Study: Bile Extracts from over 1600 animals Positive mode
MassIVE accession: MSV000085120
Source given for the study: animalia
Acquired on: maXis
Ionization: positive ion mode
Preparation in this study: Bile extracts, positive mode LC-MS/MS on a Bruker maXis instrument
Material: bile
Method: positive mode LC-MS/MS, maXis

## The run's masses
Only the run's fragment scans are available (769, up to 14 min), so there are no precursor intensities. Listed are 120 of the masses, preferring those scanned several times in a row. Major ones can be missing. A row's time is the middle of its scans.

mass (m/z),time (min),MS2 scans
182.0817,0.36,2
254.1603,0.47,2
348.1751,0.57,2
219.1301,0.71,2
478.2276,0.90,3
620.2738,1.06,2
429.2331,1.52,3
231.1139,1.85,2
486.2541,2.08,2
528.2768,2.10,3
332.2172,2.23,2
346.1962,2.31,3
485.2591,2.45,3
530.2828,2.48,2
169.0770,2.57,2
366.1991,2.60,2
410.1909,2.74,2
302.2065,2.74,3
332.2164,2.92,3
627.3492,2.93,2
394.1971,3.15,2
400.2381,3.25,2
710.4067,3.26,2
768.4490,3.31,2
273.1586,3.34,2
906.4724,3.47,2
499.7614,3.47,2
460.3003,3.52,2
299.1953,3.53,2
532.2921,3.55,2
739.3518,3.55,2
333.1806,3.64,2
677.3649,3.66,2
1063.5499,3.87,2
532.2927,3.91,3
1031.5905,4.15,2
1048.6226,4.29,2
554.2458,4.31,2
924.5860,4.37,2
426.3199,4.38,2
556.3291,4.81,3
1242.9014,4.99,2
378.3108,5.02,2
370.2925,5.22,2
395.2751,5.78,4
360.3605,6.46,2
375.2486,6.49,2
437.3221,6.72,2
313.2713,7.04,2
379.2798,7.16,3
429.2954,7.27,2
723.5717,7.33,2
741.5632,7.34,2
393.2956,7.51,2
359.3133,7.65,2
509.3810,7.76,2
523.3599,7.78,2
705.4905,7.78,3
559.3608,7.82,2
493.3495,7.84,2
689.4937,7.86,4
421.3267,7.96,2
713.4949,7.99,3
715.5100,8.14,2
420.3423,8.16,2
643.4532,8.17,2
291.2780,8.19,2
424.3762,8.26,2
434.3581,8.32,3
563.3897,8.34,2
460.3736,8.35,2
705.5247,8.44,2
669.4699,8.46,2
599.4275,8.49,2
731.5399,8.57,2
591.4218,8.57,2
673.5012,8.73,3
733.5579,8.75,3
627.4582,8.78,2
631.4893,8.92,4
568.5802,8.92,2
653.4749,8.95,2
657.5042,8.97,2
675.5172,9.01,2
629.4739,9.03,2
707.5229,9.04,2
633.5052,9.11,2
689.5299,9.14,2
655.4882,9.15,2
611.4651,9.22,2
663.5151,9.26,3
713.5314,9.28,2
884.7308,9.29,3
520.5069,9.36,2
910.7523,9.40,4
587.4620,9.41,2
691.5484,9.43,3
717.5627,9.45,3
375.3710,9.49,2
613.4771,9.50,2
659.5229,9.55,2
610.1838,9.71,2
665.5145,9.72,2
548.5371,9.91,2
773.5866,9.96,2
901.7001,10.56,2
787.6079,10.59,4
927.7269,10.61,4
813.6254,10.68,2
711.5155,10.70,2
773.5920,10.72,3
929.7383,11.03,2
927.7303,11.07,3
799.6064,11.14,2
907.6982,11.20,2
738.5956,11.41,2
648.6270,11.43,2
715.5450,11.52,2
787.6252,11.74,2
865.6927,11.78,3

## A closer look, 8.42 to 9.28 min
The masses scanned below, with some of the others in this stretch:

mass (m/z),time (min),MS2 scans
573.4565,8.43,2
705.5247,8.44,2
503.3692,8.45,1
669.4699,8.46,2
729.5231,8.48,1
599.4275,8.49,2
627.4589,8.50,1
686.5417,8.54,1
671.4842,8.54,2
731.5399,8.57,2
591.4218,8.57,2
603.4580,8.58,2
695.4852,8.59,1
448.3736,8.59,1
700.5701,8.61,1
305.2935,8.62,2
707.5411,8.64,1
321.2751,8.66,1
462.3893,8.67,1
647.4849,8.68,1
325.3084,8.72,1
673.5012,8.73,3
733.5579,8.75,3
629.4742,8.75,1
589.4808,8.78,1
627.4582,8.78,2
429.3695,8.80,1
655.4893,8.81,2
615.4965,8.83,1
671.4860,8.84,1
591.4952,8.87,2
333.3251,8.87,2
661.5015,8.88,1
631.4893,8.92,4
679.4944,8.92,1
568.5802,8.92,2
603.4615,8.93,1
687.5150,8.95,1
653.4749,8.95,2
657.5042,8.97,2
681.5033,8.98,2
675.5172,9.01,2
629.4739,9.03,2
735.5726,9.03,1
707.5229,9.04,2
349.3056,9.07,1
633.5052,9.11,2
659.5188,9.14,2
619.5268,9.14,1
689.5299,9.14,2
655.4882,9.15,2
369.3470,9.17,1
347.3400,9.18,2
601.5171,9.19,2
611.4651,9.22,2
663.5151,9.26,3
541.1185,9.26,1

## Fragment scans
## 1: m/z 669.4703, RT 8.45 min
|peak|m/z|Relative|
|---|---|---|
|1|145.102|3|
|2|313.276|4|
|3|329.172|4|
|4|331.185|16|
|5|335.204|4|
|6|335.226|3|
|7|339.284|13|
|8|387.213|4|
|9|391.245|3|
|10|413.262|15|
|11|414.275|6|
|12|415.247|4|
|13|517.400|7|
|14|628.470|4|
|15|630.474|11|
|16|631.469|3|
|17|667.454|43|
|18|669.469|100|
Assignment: Fragments with one fitting formula: 145.102 C11H13+. No confident formula. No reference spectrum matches.

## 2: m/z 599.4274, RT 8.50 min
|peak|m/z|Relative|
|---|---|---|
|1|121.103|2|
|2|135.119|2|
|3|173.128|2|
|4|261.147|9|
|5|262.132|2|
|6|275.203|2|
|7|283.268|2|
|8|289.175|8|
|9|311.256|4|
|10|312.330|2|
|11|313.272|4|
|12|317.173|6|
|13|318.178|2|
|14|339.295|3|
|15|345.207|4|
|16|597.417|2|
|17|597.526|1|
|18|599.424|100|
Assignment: No confident formula. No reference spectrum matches.

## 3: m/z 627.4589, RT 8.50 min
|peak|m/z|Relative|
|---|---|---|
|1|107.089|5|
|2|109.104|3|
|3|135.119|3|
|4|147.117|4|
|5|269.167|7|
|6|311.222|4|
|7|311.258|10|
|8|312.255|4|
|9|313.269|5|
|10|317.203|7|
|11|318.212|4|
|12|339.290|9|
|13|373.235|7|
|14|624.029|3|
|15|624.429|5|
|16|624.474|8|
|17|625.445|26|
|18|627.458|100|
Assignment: Best ion formula, uncertain: C39H63O6+. A better scan would help confirm this.

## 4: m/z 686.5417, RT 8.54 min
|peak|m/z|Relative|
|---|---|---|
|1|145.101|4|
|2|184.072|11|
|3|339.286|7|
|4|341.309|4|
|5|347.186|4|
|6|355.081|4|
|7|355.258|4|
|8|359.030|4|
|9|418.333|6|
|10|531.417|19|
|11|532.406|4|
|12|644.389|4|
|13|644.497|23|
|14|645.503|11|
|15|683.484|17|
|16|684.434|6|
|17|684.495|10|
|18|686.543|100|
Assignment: Precursor loses C3H6 to 644.497. No confident formula. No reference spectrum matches.

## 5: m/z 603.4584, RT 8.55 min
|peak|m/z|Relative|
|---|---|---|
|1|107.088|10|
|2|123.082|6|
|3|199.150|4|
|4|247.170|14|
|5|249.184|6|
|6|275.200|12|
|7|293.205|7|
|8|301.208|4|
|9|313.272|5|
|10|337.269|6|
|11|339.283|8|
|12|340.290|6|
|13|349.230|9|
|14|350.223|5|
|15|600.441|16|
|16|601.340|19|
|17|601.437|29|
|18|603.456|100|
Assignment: No confident formula. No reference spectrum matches.

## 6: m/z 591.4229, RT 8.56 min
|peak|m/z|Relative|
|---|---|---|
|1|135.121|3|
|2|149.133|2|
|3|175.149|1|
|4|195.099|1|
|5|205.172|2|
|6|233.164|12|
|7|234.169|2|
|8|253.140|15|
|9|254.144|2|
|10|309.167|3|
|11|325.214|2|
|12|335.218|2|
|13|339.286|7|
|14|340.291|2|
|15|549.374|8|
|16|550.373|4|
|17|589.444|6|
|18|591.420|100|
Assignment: Fragments with one fitting formula: 149.133 C11H17+. No confident formula. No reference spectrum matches.

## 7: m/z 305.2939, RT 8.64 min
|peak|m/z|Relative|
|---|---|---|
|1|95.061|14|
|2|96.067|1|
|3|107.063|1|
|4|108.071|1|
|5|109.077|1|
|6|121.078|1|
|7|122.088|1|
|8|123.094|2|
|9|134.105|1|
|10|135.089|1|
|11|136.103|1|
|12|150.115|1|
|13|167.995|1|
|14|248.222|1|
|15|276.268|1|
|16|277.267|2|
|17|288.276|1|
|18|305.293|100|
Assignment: Best ion formula, uncertain: C20H37N2+. A better scan would help confirm this. Confidence 0.85.
Fragment ions: 95.061: C5H7N2+; 109.077: C6H9N2+; 276.268: C19H34N+; 305.293: C20H37N2+ (precursor)
Possible structures for C20H36N2 [M+H]+ (probability): 4-N-tetradecylbenzene-1,4-diamine, CCCCCCCCCCCCCCNc1ccc(N)cc1: 0.31; not listed: 0.69

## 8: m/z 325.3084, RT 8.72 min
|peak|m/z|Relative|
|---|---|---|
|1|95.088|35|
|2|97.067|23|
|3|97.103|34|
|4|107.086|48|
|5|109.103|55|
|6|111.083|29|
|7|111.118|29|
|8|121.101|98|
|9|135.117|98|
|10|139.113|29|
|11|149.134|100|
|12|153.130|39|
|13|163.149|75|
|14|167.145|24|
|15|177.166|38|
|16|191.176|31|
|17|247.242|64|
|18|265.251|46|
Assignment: C21H41O2+; most likely C21H40O2 as [M+H]+. No structure assigned. Confidence 0.81.
Fragment ions: 97.103: C7H13+; 107.086: C8H11+; 111.118: C8H15+; 121.101: C9H13+; 135.117: C10H15+; 139.113: C9H15O+; 149.134: C11H17+; 163.149: C12H19+; 167.145: C11H19O+; 247.242: C18H31+; 265.251: C18H33O+

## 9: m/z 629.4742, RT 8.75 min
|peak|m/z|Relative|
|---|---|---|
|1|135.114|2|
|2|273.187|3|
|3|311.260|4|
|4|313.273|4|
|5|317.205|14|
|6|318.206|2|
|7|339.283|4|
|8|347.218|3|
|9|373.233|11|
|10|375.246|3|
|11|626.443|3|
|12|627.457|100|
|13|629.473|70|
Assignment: Best ion formula, uncertain: C37H66NaO6+. The call may need more than this one scan.

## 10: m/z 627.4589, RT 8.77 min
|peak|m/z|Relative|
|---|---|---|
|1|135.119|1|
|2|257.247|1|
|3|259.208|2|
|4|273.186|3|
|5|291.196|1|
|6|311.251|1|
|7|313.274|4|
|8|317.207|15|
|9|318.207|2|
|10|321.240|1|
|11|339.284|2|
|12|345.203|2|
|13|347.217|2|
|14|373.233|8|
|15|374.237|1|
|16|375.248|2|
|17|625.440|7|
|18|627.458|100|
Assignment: Best ion formula, uncertain: C39H63O6+. A better scan would help confirm this.

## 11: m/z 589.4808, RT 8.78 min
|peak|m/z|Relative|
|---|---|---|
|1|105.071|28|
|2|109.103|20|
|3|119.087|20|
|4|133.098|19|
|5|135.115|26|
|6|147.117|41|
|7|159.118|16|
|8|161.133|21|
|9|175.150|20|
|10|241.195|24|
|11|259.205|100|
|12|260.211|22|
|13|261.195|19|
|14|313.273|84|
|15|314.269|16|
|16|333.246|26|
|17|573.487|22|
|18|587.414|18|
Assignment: C37H65O5+; most likely C37H64O5 as [M+H]+. No structure assigned. Confidence 0.95.
Fragment ions: 105.071: C8H9+; 119.087: C9H11+; 147.117: C11H15+; 159.118: C12H15+; 161.133: C12H17+; 241.195: C18H25+; 259.205: C18H27O+; 313.273: C19H37O3+; 333.246: C21H33O3+

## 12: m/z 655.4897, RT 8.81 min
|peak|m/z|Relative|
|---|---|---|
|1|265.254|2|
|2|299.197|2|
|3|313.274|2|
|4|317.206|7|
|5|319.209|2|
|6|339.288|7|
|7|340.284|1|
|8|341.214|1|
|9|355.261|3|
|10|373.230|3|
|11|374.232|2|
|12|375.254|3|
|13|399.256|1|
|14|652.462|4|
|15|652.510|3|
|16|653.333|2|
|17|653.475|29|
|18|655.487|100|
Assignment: Best ion formula, uncertain: C39H68NaO6+. A better scan would help confirm this.

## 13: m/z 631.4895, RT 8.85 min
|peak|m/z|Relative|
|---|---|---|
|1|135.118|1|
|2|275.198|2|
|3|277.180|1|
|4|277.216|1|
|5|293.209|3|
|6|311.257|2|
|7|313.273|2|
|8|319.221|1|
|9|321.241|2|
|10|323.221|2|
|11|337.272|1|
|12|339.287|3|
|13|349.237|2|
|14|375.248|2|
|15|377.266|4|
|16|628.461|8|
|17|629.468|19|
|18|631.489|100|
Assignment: The ion is C37H68NaO6+. A better scan would help confirm this.

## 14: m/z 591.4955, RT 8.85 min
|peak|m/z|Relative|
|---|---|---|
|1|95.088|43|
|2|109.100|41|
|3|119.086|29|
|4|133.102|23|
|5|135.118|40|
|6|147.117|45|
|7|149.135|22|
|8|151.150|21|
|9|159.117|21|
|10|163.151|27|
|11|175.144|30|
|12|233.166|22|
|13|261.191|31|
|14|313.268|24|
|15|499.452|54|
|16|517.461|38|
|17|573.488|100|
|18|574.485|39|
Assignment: Best ion formula, uncertain: C37H67O5+. Confidence 0.85.
Fragment ions: 109.100: C8H13+; 119.086: C9H11+; 133.102: C10H13+; 135.118: C10H15+; 147.117: C11H15+; 159.117: C12H15+; 499.452: C34H59O2+; 517.461: C34H61O3+; 573.488: C37H65O4+

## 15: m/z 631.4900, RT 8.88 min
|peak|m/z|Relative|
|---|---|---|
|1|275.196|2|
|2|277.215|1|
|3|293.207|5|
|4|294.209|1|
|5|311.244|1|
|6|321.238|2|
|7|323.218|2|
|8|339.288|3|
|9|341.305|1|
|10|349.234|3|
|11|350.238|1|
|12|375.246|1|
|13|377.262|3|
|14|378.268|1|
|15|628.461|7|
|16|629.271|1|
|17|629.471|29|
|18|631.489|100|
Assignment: The ion is C37H68NaO6+. A better scan would help confirm this.

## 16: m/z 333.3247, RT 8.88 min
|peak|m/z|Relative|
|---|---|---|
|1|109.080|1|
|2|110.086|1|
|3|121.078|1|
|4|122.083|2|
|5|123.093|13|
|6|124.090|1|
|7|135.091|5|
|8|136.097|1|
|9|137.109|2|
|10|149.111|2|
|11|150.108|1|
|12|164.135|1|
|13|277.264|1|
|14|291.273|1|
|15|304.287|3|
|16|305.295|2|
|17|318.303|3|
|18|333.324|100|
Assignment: C22H41N2+; most likely C22H40N2 as [M+H]+. No structure assigned. Confidence 0.79.
Fragment ions: 123.093: C7H11N2+; 135.091: C8H11N2+; 277.264: C18H33N2+; 305.295: C20H37N2+; 333.324: C22H41N2+ (precursor)

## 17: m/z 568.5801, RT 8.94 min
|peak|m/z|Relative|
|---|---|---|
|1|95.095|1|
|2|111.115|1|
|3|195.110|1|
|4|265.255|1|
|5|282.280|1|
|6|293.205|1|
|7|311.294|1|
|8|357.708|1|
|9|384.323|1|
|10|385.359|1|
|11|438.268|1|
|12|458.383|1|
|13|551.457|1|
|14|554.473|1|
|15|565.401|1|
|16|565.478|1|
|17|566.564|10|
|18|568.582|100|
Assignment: Likely inorganic or metal-containing ion. A better scan would help confirm this. Confidence 0.64.

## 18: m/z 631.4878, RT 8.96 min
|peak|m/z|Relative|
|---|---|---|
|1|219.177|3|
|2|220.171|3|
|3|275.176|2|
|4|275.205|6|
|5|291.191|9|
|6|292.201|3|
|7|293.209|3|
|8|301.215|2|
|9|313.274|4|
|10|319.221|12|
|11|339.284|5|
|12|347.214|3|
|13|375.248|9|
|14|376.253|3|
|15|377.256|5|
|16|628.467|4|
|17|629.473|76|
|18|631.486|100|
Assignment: The ion is C37H68NaO6+.

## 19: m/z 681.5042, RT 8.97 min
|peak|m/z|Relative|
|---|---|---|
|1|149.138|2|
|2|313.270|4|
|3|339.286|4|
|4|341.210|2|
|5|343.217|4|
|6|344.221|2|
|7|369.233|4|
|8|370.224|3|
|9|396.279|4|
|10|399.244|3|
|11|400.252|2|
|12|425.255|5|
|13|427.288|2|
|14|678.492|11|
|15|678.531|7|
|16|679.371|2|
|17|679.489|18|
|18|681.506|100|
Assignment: No confident formula. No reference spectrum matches.

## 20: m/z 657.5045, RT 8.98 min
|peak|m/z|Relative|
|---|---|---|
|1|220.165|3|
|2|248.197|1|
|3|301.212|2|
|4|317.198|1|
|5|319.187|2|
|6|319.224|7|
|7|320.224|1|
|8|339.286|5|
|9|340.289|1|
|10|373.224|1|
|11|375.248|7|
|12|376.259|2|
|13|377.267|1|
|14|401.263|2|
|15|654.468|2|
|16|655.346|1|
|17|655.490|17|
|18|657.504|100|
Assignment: The ion is C39H70NaO6+. Confidence 0.95.
Fragment ions: 301.212: C18H30NaO2+; 317.198: C16H29O6+; 319.187: C17H28NaO4+; 319.224: C18H32NaO3+; 339.286: C19H40NaO3+; 375.248: C21H36NaO4+; 657.504: C39H70NaO6+ (precursor)

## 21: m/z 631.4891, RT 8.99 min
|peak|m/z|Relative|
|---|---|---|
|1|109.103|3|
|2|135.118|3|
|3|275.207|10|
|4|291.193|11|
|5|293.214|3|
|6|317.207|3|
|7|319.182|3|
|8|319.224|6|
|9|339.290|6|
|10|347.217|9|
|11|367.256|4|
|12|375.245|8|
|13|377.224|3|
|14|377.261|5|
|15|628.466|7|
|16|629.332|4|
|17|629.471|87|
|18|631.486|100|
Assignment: The ion is C37H68NaO6+. A better scan would help confirm this.

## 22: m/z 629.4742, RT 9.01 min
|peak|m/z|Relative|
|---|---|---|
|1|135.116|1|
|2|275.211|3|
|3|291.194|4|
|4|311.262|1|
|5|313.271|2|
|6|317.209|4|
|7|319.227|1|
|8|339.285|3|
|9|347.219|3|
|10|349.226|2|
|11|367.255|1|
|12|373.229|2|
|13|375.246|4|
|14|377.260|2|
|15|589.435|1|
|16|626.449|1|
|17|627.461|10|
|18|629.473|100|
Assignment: Best ion formula, uncertain: C37H66NaO6+.

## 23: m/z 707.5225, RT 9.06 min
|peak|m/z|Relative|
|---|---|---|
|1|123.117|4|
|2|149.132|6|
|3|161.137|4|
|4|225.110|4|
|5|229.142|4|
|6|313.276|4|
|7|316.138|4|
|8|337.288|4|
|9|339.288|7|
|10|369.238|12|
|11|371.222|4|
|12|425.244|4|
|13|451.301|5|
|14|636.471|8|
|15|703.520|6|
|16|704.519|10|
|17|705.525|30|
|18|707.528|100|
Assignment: Fragments with one fitting formula: 123.117 C9H15+. No confident formula. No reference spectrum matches.

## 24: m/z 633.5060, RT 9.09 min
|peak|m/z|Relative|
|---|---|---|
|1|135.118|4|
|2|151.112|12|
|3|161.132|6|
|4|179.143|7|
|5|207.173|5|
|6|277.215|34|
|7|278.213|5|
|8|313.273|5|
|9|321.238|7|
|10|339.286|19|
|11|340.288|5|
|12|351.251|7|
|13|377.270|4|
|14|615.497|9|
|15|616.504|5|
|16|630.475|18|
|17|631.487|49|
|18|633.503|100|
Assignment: Precursor loses H2O to 615.497. Fragments with one fitting formula: 135.118 C10H15+. No confident formula. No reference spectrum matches.

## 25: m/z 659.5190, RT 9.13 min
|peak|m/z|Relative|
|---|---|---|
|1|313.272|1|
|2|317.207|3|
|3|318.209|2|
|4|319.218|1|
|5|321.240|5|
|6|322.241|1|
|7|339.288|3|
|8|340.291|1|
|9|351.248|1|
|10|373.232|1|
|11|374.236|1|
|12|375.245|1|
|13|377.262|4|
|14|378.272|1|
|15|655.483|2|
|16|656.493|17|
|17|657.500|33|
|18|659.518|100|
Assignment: The ion is C39H72NaO6+. A better scan would help confirm this.

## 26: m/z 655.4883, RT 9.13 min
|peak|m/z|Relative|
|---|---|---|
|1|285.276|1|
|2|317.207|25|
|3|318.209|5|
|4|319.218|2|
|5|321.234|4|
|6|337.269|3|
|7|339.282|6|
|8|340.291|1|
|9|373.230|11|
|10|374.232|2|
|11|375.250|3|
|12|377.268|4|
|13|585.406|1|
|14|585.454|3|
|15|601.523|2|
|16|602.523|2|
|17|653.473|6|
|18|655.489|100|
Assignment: Best ion formula, uncertain: C39H68NaO6+.
Fragment ions: 317.207: C18H30NaO3+; 337.269: C19H38NaO3+; 375.250: C21H36NaO4+; 655.489: C39H68NaO6+ (precursor)

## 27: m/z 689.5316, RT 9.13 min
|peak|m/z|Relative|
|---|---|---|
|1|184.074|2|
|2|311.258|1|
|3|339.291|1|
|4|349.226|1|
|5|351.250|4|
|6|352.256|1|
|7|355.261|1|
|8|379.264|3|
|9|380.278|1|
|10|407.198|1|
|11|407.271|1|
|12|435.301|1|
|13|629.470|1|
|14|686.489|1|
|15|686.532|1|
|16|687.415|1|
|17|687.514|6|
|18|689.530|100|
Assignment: Best ion formula, uncertain: C40H74NaO7+. A better scan would help confirm this.

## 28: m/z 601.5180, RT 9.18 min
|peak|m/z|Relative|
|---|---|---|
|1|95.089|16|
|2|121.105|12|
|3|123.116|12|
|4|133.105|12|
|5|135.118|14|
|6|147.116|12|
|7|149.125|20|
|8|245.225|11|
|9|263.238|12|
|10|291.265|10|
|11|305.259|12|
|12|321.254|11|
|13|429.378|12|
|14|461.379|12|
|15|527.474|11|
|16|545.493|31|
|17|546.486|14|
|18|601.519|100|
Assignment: Best ion formula, uncertain: C39H69O4+.

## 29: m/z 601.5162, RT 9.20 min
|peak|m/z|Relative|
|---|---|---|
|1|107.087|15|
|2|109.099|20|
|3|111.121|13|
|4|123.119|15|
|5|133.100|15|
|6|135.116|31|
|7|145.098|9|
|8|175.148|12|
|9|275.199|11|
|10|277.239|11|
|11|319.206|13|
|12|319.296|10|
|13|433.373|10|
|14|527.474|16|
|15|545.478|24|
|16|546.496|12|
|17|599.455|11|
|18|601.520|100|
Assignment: Best ion formula, uncertain: C39H69O4+. This ion alone may not settle the call.

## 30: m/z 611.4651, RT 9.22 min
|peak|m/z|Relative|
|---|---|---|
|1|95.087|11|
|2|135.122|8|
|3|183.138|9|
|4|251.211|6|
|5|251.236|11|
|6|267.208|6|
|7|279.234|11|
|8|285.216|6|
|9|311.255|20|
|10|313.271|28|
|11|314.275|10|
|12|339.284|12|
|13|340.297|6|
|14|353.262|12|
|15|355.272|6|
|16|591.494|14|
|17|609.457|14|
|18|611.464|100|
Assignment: Best ion formula, uncertain: C37H64NaO5+. A better scan would help confirm this.

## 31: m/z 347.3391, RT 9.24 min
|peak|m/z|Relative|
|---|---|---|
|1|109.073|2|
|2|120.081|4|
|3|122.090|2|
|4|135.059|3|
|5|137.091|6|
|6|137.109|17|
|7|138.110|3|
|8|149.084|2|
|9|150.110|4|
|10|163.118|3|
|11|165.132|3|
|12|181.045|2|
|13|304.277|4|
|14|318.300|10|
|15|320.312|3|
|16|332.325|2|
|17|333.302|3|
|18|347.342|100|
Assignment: Fragments with one fitting formula: 137.109 C8H13N2+, 120.081 C8H10N+. No confident formula. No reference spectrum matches.

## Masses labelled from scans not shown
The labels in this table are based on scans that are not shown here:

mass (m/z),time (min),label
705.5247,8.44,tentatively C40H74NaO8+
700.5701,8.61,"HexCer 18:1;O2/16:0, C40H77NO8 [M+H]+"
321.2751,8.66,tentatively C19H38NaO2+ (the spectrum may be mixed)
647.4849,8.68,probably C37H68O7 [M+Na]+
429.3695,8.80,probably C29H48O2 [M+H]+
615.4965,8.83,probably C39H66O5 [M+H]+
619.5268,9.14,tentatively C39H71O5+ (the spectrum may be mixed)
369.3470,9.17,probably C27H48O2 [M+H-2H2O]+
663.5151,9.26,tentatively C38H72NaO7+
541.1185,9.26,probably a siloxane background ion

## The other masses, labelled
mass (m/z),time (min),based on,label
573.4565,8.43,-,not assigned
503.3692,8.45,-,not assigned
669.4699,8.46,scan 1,not assigned
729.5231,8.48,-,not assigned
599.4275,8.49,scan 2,not assigned
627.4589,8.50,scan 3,tentatively C39H63O6+
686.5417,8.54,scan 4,not assigned
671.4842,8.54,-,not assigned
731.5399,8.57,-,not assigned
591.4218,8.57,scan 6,not assigned
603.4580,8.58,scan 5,not assigned
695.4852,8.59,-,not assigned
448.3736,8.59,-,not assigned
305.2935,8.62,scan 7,tentatively C20H37N2+
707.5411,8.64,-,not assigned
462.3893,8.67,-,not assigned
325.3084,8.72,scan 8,probably C21H40O2 [M+H]+
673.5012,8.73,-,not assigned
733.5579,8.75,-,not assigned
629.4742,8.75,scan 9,tentatively C37H66NaO6+
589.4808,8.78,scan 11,probably C37H64O5 [M+H]+
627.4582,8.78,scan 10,tentatively C39H63O6+
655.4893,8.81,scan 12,tentatively C39H68NaO6+
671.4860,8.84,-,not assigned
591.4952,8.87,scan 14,tentatively C37H67O5+
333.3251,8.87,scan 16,probably C22H40N2 [M+H]+
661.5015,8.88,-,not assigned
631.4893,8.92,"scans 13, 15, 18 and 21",probably C37H68NaO6+
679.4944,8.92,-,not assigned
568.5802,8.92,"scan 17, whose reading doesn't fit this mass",not assigned
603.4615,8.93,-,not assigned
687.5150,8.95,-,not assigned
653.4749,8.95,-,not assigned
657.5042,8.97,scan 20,C39H70NaO6+
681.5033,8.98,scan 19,not assigned
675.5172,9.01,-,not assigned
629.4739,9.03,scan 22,tentatively C37H66NaO6+
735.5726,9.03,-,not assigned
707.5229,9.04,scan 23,not assigned
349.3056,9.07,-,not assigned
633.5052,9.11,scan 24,not assigned
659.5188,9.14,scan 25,probably C39H72NaO6+
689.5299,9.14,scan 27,tentatively C40H74NaO7+
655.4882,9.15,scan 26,tentatively C39H68NaO6+
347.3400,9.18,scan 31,not assigned
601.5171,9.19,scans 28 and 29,tentatively C39H69O4+
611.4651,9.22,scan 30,tentatively C37H64NaO5+